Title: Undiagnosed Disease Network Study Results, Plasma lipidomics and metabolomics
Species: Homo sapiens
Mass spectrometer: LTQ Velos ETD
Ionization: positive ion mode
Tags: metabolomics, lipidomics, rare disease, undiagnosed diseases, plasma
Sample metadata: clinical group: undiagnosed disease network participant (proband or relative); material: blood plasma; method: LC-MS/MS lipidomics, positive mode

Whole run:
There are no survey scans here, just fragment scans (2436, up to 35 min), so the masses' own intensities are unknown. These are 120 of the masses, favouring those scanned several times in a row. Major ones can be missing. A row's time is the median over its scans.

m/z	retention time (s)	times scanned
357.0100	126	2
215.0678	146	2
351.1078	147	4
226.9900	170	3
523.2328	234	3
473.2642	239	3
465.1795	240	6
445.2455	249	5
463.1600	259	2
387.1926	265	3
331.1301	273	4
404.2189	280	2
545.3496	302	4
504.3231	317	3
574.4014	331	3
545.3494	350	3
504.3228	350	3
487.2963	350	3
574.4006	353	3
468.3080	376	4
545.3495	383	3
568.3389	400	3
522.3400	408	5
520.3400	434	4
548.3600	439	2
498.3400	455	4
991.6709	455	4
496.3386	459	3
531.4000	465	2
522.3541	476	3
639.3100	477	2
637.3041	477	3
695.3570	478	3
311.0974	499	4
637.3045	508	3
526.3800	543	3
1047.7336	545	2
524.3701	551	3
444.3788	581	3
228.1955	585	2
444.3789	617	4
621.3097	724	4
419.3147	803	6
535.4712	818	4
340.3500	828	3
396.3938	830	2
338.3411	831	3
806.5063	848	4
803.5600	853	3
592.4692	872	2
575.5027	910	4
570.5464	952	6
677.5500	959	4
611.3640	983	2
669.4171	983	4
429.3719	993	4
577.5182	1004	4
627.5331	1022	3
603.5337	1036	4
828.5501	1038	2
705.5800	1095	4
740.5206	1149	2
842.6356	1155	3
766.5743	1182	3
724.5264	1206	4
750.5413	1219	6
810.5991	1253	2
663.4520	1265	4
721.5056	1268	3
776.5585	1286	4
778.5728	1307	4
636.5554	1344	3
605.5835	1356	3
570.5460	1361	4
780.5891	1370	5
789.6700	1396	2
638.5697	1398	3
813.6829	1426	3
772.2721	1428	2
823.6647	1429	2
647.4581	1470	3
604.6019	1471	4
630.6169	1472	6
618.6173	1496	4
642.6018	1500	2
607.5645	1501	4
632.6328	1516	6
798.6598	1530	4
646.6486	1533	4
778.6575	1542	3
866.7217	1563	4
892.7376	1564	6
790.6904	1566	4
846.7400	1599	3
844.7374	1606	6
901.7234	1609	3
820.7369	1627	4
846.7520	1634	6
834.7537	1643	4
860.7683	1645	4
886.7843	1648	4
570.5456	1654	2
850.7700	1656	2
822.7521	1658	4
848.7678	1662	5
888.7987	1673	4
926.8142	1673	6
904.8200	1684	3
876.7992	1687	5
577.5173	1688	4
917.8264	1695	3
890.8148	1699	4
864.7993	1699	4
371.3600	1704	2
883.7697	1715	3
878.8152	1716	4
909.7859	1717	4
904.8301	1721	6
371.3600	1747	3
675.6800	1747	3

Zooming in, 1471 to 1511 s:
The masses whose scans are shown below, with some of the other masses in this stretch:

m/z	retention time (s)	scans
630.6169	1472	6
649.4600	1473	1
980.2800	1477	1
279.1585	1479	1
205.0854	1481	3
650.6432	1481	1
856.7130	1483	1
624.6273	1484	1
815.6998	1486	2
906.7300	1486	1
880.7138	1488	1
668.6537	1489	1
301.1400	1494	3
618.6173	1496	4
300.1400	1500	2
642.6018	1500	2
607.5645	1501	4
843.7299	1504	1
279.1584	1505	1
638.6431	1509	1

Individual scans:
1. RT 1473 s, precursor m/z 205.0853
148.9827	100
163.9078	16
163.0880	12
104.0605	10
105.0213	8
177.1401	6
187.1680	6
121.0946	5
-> The ion is C12H13O3+. May be an in-source fragment. Much of the strong signal is not assigned to this ion.

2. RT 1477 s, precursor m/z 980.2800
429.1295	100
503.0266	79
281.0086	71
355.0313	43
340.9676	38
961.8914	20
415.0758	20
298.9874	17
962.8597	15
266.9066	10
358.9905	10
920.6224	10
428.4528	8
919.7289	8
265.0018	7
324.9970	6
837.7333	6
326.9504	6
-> Reads as siloxane background ion. This scan alone may not settle the call. Estimated probability 0.93.

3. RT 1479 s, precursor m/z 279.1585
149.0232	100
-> Likely formula C16H22O4 ([M+H]+, ion C16H23O4+). Estimated probability 0.97. Class: Benzene and substituted derivatives.
Fragment ions: 149.0232: C8H5O3+

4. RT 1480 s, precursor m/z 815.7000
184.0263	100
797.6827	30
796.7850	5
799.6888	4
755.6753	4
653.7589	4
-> Best ion formula, uncertain: C47H96N2O6P+.

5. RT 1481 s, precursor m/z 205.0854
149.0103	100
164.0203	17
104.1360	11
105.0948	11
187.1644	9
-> Best ion formula, uncertain: C12H13O3+. This scan alone may not settle the call. Much of the strong signal is not assigned to this ion.

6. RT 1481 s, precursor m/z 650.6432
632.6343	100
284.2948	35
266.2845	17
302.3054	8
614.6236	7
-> A weak lead: Cer 42:1;O2, C42H83NO3, [M+H]+. Estimated probability 0.67.
Fragment ions: 266.2845: C18H36N+ | 284.2948: C18H38NO+ | 302.3054: C18H40NO2+ | 614.6236: C42H80NO+ (loss of 2 H2O) | 632.6343: C42H82NO2+ (loss of H2O)

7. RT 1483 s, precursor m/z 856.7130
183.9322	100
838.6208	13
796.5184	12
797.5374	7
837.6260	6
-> Best ion formula, uncertain: C50H99NO7P+. This scan alone may not settle the call. Much of the strong signal is not assigned to this ion.

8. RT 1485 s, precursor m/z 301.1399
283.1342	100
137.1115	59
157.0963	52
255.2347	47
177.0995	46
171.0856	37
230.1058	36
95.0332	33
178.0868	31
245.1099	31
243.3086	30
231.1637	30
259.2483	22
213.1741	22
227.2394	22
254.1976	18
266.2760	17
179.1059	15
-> The ion is C16H22NaO4+. Another ion of the same compound would help confirm this.

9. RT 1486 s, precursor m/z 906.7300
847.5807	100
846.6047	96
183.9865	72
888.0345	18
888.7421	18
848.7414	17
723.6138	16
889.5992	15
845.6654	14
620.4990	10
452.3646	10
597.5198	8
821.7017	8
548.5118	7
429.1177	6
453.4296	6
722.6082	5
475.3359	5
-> Best ion formula, uncertain: C54H101NO7P+. This scan alone may not settle the call.

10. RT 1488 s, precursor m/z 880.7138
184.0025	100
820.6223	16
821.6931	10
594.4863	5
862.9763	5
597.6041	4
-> Probably PC O-44:4, C52H98NO7P, as [M+H]+. This scan alone may not settle the call. Estimated probability 0.75.
Fragment ions: 594.4863: C32H69NO6P+

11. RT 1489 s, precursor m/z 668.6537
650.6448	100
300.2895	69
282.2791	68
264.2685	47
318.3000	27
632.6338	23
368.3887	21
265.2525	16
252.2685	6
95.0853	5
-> Probably Cer 42:0;O3, C42H85NO4, as [M+H]+. Estimated probability 0.72.
Fragment ions: 95.0853: C7H11+ | 252.2685: C17H34N+ | 264.2685: C18H34N+ | 265.2525: C18H33O+ | 282.2791: C18H36NO+ | 300.2895: C18H38NO2+ | 318.3000: C18H40NO3+ | 368.3887: C24H50NO+ | 632.6338: C42H82NO2+ (loss of 2 H2O) | 650.6448: C42H84NO3+ (loss of H2O)

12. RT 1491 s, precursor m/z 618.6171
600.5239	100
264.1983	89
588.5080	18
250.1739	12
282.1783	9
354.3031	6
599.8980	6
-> The ion is C41H80NO2+. This scan alone may not settle the call. Much of the strong signal is not assigned to this ion.

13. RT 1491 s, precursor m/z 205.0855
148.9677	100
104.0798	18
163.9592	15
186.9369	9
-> The ion is C12H13O3+. This scan alone may not settle the call. Much of the strong signal is not assigned to this ion.

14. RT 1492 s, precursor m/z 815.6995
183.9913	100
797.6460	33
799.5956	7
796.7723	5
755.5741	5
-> Probably SM 42:1;O2, C47H95N2O6P, as [M+H]+. This scan alone may not settle the call. Estimated probability 0.77.
Fragment ions: 183.9913: C7H5O4P+•

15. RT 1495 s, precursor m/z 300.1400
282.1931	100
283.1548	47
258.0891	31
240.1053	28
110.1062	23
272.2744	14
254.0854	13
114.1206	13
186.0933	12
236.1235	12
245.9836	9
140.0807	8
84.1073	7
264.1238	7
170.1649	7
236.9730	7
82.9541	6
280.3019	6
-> Losses from the precursor: CH2O2 + H2O to 236.1235.

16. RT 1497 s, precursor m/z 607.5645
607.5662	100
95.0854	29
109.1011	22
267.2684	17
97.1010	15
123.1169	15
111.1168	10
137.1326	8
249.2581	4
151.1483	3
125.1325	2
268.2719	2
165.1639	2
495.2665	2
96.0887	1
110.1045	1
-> The ion is C39H75O4+. Estimated probability 1.00. Class: Glycerolipids.
Fragment ions: 95.0854: C7H11+ | 97.1010: C7H13+ | 109.1011: C8H13+ | 111.1168: C8H15+ | 123.1169: C9H15+ | 125.1325: C9H17+ | 137.1326: C10H17+ | 151.1483: C11H19+ | 165.1639: C12H21+ | 249.2581: C18H33+ | 267.2684: C18H35O+ | 607.5662: C39H75O4+ (precursor)

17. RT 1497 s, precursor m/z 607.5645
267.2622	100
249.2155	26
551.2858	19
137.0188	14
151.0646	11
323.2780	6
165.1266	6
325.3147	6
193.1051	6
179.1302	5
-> The ion is C39H75O4+. This scan alone may not settle the call.

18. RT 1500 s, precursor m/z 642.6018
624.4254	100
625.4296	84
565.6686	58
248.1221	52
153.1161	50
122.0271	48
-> Best ion formula, uncertain: C39H80NO5+.

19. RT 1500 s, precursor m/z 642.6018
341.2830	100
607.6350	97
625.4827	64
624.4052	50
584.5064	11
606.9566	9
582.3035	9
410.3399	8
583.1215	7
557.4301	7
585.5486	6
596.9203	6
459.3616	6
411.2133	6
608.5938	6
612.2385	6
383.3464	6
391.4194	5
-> Best ion formula, uncertain: C39H80NO5+.

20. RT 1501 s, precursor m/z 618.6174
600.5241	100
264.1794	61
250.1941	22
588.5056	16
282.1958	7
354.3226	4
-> The ion is C41H80NO2+. This scan alone may not settle the call. Much of the strong signal is not assigned to this ion.

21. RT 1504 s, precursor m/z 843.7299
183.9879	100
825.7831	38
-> Best ion formula, uncertain: C49H100N2O6P+. This scan alone may not settle the call.

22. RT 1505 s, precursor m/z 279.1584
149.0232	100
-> Likely formula C16H22O4 ([M+H]+, ion C16H23O4+). Estimated probability 0.77. Class: Benzene and substituted derivatives.
Fragment ions: 149.0232: C8H5O3+
Candidates for C16H22O4 [M+H]+, with the chance of each: Dibutyl phthalate, CCCCOC(=O)c1ccccc1C(=O)OCCCC 0.27 | Octyl hydrogen phthalate, CCCCCCCCOC(=O)c1ccccc1C(=O)O 0.07 | Diisobutyl phthalate, CC(C)COC(=O)c1ccccc1C(=O)OCC(C)C 0.07 | none of these 0.59

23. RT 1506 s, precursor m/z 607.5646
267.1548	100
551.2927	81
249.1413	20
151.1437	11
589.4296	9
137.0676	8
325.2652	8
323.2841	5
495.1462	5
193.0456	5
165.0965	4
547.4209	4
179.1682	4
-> The ion is C39H75O4+. This scan alone may not settle the call. Much of the strong signal is not assigned to this ion.

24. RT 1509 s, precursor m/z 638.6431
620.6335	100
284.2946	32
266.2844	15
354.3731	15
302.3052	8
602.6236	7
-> Probably Cer 41:0;O2, C41H83NO3, as [M+H]+. Estimated probability 0.82.
Fragment ions: 266.2844: C18H36N+ | 284.2946: C18H38NO+ | 302.3052: C18H40NO2+ | 354.3731: C23H48NO+ | 602.6236: C41H80NO+ (loss of 2 H2O) | 620.6335: C41H82NO2+ (loss of H2O)

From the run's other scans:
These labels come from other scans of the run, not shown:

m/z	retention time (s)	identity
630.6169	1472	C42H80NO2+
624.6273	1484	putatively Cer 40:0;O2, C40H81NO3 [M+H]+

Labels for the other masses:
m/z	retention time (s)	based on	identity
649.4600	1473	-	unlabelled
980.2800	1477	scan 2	probably a siloxane background ion
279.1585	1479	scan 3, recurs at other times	probably C16H22O4 [M+H]+ (perhaps background, or a peak's tail)
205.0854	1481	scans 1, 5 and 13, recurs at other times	probably C12H13O3+ (the spectrum may be mixed) (perhaps background, or a peak's tail)
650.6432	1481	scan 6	tentatively Cer 42:1;O2, C42H83NO3 [M+H]+
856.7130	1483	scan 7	tentatively C50H99NO7P+ (the spectrum may be mixed)
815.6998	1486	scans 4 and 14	likely SM 42:1;O2, C47H95N2O6P [M+H]+
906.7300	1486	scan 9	tentatively C54H101NO7P+
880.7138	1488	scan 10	likely PC O-44:4, C52H98NO7P [M+H]+
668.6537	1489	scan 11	likely Cer 42:0;O3, C42H85NO4 [M+H]+
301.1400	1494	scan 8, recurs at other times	probably C16H22NaO4+ (perhaps background, or a peak's tail)
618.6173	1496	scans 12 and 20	probably C41H80NO2+ (the spectrum may be mixed)
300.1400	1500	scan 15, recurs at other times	unlabelled (perhaps background, or a peak's tail)
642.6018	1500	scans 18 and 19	tentatively C39H80NO5+
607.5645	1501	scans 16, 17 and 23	C39H75O4+
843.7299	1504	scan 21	tentatively C49H100N2O6P+
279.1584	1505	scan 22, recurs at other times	probably C16H22O4 [M+H]+ (perhaps background, or a peak's tail)
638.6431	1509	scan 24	likely Cer 41:0;O2, C41H83NO3 [M+H]+